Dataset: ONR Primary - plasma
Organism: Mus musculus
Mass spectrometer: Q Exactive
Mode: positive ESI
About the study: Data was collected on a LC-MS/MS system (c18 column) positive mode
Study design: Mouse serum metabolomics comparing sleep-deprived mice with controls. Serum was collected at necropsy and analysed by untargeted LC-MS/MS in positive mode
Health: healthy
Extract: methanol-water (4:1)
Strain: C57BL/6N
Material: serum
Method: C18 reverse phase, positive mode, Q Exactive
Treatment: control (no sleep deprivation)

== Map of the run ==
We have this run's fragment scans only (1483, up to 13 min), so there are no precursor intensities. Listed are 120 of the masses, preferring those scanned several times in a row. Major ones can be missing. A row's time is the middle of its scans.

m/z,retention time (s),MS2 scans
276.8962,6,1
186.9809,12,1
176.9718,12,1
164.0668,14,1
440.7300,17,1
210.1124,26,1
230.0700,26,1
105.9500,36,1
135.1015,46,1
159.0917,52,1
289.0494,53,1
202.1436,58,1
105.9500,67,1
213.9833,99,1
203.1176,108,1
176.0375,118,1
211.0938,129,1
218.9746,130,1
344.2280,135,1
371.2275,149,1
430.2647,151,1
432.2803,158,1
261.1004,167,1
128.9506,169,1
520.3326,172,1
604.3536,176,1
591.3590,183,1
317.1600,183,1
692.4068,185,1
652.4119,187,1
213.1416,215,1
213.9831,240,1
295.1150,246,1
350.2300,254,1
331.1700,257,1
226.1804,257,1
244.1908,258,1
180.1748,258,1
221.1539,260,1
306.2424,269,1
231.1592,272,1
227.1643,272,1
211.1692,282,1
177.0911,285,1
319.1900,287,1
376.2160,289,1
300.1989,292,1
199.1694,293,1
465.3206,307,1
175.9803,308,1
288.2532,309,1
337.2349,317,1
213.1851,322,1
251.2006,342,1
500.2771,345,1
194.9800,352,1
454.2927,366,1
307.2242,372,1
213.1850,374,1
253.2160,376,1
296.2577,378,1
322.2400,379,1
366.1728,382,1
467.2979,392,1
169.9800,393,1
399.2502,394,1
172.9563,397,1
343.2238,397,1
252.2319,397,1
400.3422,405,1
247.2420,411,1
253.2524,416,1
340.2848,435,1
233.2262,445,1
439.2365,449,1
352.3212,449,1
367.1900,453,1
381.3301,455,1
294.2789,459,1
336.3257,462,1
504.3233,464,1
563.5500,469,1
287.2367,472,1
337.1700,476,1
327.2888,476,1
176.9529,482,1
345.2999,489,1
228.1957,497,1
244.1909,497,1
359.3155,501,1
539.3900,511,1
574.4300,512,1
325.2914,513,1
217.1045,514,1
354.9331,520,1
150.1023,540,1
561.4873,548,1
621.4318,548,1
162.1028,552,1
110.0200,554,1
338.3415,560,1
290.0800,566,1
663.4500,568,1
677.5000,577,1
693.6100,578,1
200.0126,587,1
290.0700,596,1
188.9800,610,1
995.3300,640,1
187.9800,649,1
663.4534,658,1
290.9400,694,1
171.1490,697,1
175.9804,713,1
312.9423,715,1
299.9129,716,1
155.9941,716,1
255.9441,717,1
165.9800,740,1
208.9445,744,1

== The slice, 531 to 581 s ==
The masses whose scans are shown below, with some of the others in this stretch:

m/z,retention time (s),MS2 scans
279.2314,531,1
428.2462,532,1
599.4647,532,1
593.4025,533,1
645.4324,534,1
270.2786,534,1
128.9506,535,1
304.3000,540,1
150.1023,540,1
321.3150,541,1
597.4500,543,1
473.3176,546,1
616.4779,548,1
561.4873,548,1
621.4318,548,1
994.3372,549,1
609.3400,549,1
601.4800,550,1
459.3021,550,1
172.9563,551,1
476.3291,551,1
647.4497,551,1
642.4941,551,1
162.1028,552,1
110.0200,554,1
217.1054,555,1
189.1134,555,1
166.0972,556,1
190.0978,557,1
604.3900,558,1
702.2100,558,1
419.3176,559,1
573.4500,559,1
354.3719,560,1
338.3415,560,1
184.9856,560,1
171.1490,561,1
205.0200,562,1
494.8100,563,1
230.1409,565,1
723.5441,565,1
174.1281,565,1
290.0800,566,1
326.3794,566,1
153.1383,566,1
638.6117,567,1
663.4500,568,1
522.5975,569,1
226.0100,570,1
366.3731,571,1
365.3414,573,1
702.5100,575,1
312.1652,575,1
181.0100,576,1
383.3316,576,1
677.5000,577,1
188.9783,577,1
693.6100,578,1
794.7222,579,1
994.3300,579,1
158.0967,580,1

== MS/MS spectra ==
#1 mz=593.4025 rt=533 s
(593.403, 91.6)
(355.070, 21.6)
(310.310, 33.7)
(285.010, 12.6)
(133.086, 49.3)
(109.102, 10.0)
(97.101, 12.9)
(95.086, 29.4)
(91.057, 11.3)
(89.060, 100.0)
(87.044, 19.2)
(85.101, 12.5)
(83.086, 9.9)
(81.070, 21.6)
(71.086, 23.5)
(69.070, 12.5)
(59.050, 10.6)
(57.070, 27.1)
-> Likely formula C32H58O8 ([M+Na]+, ion C32H58NaO8+). Another ion of the same compound would help confirm this.
Fragment ions:
  593.403 precursor
  109.102 C8H13+
  97.101 C7H13+
  95.086 C7H11+
  87.044 C4H7O2+
  85.101 C6H13+
  83.086 C6H11+
  81.070 C6H9+
  71.086 C5H11+
  69.070 C5H9+
  59.050 C3H7O+
  57.070 C4H9+

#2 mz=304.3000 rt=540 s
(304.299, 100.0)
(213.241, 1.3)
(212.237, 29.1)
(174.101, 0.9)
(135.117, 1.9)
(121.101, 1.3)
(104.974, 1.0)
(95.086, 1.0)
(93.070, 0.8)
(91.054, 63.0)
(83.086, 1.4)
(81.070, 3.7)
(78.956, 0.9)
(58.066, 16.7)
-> The ion is C21H38N+. Likely class: Benzene and substituted derivatives.
Fragment ions:
  304.299 precursor
  212.237 C14H30N+ loss of C7H8
  91.054 C7H7+
  81.070 C6H9+
  58.066 C3H8N+

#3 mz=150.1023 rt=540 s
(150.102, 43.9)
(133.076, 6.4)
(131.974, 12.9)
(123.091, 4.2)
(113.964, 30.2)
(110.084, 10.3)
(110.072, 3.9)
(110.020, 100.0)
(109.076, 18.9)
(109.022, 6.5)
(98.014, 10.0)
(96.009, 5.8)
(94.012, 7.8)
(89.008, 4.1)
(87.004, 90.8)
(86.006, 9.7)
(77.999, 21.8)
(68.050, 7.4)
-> Ion formula probably C8H12N3+. This spectrum alone may not be enough to confirm it. Some main peaks are unassigned, so the spectrum may be mixed.

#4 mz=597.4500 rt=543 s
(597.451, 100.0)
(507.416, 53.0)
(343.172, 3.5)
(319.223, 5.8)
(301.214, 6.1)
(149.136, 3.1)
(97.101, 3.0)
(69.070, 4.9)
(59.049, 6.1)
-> Small ions: 97.101 C7H13+, 69.070 C5H9+, 59.049 C3H7O+.

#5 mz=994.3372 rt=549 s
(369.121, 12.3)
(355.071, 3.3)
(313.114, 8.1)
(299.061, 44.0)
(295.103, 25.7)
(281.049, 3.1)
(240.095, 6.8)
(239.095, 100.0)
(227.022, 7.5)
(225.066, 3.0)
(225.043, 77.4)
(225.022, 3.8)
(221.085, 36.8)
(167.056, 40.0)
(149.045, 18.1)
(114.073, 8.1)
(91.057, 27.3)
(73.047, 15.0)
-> Likely siloxane background ion.

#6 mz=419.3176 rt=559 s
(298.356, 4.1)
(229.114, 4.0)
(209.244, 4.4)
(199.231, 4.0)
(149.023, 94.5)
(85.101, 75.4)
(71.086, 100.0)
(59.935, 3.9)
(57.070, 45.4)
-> Small ions: 85.101 C6H13+, 71.086 C5H11+, 57.070 C4H9+. Formula candidates: C23H47O4S+ 0.08.

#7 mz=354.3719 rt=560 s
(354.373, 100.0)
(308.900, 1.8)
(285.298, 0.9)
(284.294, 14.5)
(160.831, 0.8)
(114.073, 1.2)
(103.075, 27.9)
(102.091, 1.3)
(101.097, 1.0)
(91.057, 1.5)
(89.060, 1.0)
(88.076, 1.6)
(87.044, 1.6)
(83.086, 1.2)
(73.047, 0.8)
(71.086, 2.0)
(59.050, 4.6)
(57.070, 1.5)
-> The ion is C23H48NO+.

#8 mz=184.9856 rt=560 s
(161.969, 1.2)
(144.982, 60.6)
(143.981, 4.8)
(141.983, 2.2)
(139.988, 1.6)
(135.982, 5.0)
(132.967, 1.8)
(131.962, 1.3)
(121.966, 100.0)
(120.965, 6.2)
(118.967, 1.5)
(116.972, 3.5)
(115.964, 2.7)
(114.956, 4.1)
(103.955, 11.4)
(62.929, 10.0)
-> Likely inorganic or metal-containing ion.

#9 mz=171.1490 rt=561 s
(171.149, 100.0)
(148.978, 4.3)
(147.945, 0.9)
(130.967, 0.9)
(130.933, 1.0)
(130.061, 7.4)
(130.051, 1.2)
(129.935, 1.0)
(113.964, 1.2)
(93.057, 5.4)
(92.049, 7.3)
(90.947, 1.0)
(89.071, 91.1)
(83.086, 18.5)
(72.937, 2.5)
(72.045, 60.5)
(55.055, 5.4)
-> Tentatively 3-Cyclohexyl-1,1-dimethylurea, CN(C)C(=O)NC1CCCCC1 (C9H18N2O, [M+H]+).
Fragment ions:
  171.149 precursor
  92.049 C6H6N+
  89.071 C3H9N2O+ loss of C6H10
  83.086 C6H11+ loss of C3H8N2O
  72.045 C3H6NO+ loss of C6H13N
  55.055 C4H7+
Possible structures for C9H18N2O [M+H]+ (probability):
  3-Cyclohexyl-1,1-dimethylurea, CN(C)C(=O)NC1CCCCC1 58%
  something else 42%

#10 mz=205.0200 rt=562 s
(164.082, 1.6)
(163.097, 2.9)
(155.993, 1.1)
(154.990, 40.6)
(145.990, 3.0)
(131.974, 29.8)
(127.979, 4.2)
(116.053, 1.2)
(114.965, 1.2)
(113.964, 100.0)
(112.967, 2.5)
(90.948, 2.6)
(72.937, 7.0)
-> Likely inorganic or metal-containing ion.

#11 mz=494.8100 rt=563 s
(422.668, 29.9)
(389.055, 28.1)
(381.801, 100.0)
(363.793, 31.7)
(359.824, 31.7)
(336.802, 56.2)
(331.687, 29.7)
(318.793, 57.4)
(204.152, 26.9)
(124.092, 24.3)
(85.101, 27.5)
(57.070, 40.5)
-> Likely inorganic or metal-containing ion.

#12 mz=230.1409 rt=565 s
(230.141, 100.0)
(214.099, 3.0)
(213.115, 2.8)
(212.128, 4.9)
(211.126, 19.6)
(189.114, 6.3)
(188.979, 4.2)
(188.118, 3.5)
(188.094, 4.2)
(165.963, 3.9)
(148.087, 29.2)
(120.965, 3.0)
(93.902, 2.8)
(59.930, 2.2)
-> Likely formula C12H15N5 ([M+H]+, ion C12H16N5+). A better scan would help confirm this.
Fragment ions:
  230.141 precursor
  189.114 C10H13N4+ loss of C2H3N
  188.118 C11H14N3+ loss of CH2N2
  188.094 C9H10N5+ loss of C3H6
  148.087 C8H10N3+ loss of C4H6N2
Possible structures for C12H15N5 [M+H]+ (probability):
  Cc1cc(Nc2cc(C)nc(C)n2)nc(C)n1 23%
  something else 77%

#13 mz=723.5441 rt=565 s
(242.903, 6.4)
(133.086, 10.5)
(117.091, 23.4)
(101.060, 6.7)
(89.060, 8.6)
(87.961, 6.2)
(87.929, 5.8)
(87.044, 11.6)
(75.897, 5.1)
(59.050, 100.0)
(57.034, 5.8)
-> Small ions: 117.091 C6H13O2+, 101.060 C5H9O2+, 89.060 C4H9O2+, 87.044 C4H7O2+, 59.050 C3H7O+, 57.034 C3H5O+.

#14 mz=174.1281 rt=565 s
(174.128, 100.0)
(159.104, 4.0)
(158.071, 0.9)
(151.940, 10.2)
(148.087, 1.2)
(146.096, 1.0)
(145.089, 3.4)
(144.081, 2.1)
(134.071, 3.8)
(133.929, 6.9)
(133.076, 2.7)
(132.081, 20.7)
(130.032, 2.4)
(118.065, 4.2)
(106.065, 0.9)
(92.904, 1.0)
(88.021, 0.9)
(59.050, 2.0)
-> Tentatively 2,2,4-Trimethyl-1,2-dihydroquinoline, CC1=CC(C)(C)Nc2ccccc21 (C12H15N, [M+H]+).
Fragment ions:
  174.128 precursor
  159.104 C11H13N+•
  146.096 C10H12N+ loss of C2H4
  145.089 C10H11N+•
  144.081 C10H10N+ loss of C2H6
  132.081 C9H10N+ loss of C3H6
  118.065 C8H8N+ loss of C4H8
  106.065 C7H8N+ loss of C5H8
Possible structures for C12H15N [M+H]+ (probability):
  2,2,4-Trimethyl-1,2-dihydroquinoline, CC1=CC(C)(C)Nc2ccccc21 62%
  something else 38%

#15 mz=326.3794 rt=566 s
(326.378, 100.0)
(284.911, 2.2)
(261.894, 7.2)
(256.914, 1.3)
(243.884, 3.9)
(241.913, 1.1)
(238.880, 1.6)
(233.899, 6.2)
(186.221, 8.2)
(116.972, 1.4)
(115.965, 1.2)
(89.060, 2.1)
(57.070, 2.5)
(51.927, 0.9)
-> Likely Didecyl-dimethylammonium, CCCCCCCCCC[N+](C)(C)CCCCCCCCCC or a close isomer (C22H48N, [M]+).

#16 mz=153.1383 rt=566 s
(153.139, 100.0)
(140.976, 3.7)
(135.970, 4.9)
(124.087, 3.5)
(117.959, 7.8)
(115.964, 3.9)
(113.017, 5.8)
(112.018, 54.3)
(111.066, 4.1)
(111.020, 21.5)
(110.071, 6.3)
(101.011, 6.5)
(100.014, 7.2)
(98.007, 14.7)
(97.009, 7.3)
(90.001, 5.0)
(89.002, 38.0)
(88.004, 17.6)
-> Ion formula probably C9H17N2+. Another ion of the same compound would help confirm this. Some main peaks are unassigned, so the spectrum may be mixed.

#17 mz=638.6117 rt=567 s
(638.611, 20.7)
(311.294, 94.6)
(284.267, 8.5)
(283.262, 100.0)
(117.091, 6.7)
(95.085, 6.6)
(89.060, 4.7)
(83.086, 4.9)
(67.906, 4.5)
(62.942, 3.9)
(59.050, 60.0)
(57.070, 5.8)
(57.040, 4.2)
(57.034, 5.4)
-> The ion is C40H80NO4+.
Fragment ions:
  638.611 precursor
  311.294 C20H39O2+
  283.262 C18H35O2+
  117.091 C6H13O2+
  95.085 C7H11+
  83.086 C6H11+
  59.050 C3H7O+
  57.070 C4H9+
  57.034 C3H5O+

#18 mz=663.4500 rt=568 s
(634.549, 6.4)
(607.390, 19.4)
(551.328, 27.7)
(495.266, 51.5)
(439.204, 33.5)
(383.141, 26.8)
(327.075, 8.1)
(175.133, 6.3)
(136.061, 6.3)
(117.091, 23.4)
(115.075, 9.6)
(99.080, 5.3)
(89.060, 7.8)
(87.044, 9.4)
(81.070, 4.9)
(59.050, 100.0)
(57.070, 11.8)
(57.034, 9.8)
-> Small ions: 117.091 C6H13O2+, 115.075 C6H11O2+, 89.060 C4H9O2+, 87.044 C4H7O2+, 59.050 C3H7O+, 57.070 C4H9+, 57.034 C3H5O+. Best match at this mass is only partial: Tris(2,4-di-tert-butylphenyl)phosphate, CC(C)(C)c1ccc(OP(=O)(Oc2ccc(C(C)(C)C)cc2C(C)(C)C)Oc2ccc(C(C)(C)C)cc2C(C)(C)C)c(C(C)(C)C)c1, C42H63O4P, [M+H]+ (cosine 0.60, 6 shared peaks).

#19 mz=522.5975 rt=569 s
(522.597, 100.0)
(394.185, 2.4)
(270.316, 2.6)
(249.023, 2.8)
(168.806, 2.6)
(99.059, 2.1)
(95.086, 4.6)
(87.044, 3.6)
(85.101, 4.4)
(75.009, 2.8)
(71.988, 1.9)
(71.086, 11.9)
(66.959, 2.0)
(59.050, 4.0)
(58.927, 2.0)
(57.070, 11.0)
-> Likely formula C36H75N ([M+H]+, ion C36H76N+).

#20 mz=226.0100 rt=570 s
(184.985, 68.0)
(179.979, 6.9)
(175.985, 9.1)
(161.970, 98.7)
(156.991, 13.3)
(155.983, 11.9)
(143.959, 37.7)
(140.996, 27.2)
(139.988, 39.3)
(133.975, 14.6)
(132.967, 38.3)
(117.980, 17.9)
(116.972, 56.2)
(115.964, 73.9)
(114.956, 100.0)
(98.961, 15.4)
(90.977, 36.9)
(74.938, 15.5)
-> Likely inorganic or metal-containing ion.

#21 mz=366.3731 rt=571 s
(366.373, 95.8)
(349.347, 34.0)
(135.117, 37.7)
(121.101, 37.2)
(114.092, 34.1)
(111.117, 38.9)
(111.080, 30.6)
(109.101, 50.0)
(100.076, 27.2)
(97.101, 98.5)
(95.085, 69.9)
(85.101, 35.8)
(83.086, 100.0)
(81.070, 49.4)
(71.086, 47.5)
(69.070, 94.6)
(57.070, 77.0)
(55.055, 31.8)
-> Likely formula C24H47NO ([M+H]+, ion C24H48NO+). Likely class: Fatty Acyls.
Fragment ions:
  366.373 precursor
  349.347 C24H45O+ loss of NH3
  135.117 C10H15+
  121.101 C9H13+
  114.092 C6H12NO+
  111.117 C8H15+
  111.080 C7H11O+
  109.101 C8H13+
  100.076 C5H10NO+
  97.101 C7H13+
  95.085 C7H11+
  85.101 C6H13+
  83.086 C6H11+
  81.070 C6H9+
  71.086 C5H11+
  69.070 C5H9+
  57.070 C4H9+
  55.055 C4H7+

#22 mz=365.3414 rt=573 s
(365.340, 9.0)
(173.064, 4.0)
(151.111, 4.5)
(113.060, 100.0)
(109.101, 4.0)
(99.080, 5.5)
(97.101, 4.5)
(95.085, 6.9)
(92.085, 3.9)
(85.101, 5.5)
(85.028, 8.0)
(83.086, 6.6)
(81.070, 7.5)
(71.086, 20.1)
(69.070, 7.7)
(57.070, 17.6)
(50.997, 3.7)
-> The ion is C24H45O2+.
Fragment ions:
  365.340 precursor
  151.111 C10H15O+
  113.060 C6H9O2+
  99.080 C6H11O+
  97.101 C7H13+
  95.085 C7H11+
  85.101 C6H13+
  85.028 C4H5O2+
  83.086 C6H11+
  81.070 C6H9+
  71.086 C5H11+
  69.070 C5H9+
  57.070 C4H9+

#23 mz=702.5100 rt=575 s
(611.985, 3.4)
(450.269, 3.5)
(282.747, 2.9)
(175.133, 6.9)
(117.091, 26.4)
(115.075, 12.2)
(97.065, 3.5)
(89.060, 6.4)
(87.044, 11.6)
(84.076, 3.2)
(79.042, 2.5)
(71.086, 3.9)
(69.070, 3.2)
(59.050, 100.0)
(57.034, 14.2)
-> Small ions: 117.091 C6H13O2+, 115.075 C6H11O2+, 89.060 C4H9O2+, 87.044 C4H7O2+, 59.050 C3H7O+, 57.034 C3H5O+. Formula candidates: C45H68NO5+ 0.36.

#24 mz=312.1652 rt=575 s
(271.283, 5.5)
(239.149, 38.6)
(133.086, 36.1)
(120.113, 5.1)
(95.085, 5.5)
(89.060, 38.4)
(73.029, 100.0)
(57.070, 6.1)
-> Likely formula C12H22O8 ([M+NH4]+, ion C12H26NO8+).
Fragment ions:
  239.149 C10H23O6+ loss of C2H3NO2
  133.086 C6H13O3+
  95.085 C7H11+
  89.060 C4H9O2+
  73.029 C3H5O2+
  57.070 C4H9+
Possible structures for C12H22O8 [M+NH4]+ (probability):
  O=COCCOCCOCCOCCOCCOC=O (in silico) 16%
  O=C(O)CCOCCOCCOCCOCCC(=O)O 5%
  something else 79%

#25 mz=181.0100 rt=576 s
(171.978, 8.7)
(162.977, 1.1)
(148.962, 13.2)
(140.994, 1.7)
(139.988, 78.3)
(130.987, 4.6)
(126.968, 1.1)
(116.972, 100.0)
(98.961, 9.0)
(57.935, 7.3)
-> Likely inorganic or metal-containing ion.

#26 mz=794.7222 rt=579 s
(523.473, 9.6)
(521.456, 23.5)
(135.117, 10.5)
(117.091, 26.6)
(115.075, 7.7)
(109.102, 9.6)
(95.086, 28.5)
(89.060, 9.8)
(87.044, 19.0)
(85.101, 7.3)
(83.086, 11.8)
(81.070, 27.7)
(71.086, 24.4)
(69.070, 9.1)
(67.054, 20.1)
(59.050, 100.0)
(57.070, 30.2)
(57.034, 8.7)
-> Ion formula probably C49H96NO6+.
Fragment ions:
  523.473 C33H63O4+
  521.456 C33H61O4+
  135.117 C10H15+
  117.091 C6H13O2+
  115.075 C6H11O2+
  109.102 C8H13+
  95.086 C7H11+
  87.044 C4H7O2+
  85.101 C6H13+
  83.086 C6H11+
  81.070 C6H9+
  71.086 C5H11+
  69.070 C5H9+
  67.054 C5H7+
  59.050 C3H7O+
  57.070 C4H9+
  57.034 C3H5O+

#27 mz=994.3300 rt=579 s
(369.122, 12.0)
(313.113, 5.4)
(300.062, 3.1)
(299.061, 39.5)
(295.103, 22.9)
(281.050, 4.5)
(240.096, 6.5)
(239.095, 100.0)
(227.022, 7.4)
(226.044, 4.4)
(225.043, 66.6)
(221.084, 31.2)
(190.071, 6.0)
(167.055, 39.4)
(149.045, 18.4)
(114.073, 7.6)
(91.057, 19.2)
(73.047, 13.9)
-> Likely siloxane background ion.

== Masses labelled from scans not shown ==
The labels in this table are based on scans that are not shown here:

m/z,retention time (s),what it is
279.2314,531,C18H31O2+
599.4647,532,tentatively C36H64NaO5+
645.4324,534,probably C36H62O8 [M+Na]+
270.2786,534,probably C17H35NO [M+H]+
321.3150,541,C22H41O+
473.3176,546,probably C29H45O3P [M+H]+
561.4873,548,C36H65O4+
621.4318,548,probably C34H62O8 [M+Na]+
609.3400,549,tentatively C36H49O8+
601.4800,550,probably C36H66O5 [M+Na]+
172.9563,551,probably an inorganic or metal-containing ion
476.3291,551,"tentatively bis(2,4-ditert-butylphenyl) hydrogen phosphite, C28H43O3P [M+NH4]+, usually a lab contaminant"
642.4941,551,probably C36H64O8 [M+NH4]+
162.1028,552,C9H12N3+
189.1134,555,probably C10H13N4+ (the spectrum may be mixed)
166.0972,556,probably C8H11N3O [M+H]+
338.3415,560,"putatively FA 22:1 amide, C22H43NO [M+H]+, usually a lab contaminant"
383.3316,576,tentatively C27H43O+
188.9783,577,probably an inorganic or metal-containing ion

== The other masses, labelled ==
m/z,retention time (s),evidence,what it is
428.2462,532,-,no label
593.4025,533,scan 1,probably C32H58O8 [M+Na]+
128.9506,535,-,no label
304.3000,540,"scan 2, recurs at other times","C21H38N+ (perhaps background, or a peak's tail)"
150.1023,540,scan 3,tentatively C8H12N3+ (the spectrum may be mixed)
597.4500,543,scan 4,no label
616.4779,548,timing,probably [M+NH4]+ of the molecule that gives 621.4318 (C34H62O8)
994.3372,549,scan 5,probably a siloxane background ion
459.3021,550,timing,"probably [M+H]+ of the molecule that gives 476.3291 (C28H43O3P), usually a lab contaminant"
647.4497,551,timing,probably [M+Na]+ of the molecule that gives 642.4941 (C36H64O8)
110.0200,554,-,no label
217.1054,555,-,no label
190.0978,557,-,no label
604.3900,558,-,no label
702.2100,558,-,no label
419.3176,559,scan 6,no label
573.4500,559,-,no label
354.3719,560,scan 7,probably C23H48NO+
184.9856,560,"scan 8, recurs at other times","probably an inorganic or metal-containing ion (perhaps background, or a peak's tail)"
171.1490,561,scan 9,"tentatively 3-Cyclohexyl-1,1-dimethylurea, C9H18N2O [M+H]+"
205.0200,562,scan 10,probably an inorganic or metal-containing ion
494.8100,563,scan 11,probably an inorganic or metal-containing ion
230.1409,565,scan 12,probably C12H15N5 [M+H]+
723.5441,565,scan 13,no label
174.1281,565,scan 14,"tentatively 2,2,4-Trimethyl-1,2-dihydroquinoline, C12H15N [M+H]+, usually a lab contaminant"
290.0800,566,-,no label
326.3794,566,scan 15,"likely Didecyl-dimethylammonium or an isomer, C22H48N [M]+, usually a lab contaminant"
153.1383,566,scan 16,tentatively C9H17N2+ (the spectrum may be mixed)
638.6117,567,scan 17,C40H80NO4+
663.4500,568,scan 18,no label
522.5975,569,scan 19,probably C36H75N [M+H]+
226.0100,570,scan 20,probably an inorganic or metal-containing ion
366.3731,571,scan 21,probably C24H47NO [M+H]+
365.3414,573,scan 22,C24H45O2+
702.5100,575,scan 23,no label
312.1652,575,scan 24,probably C12H22O8 [M+NH4]+
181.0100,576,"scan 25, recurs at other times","probably an inorganic or metal-containing ion (perhaps background, or a peak's tail)"
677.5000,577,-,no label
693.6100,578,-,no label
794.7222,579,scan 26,tentatively C49H96NO6+
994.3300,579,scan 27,probably a siloxane background ion
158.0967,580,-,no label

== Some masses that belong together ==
- At 548 s, 2 masses probably come from one molecule, C34H62O8: 621.4318 [M+Na]+ and 616.4779 [M+NH4]+.
- At 551 s, 2 masses probably come from one molecule, tentatively bis(2,4-ditert-butylphenyl) hydrogen phosphite (C28H43O3P), usually a lab contaminant: 476.3291 [M+NH4]+ and 459.3021 [M+H]+.
- At 551 s, 2 masses probably come from one molecule, C36H64O8: 642.4941 [M+NH4]+ and 647.4497 [M+Na]+.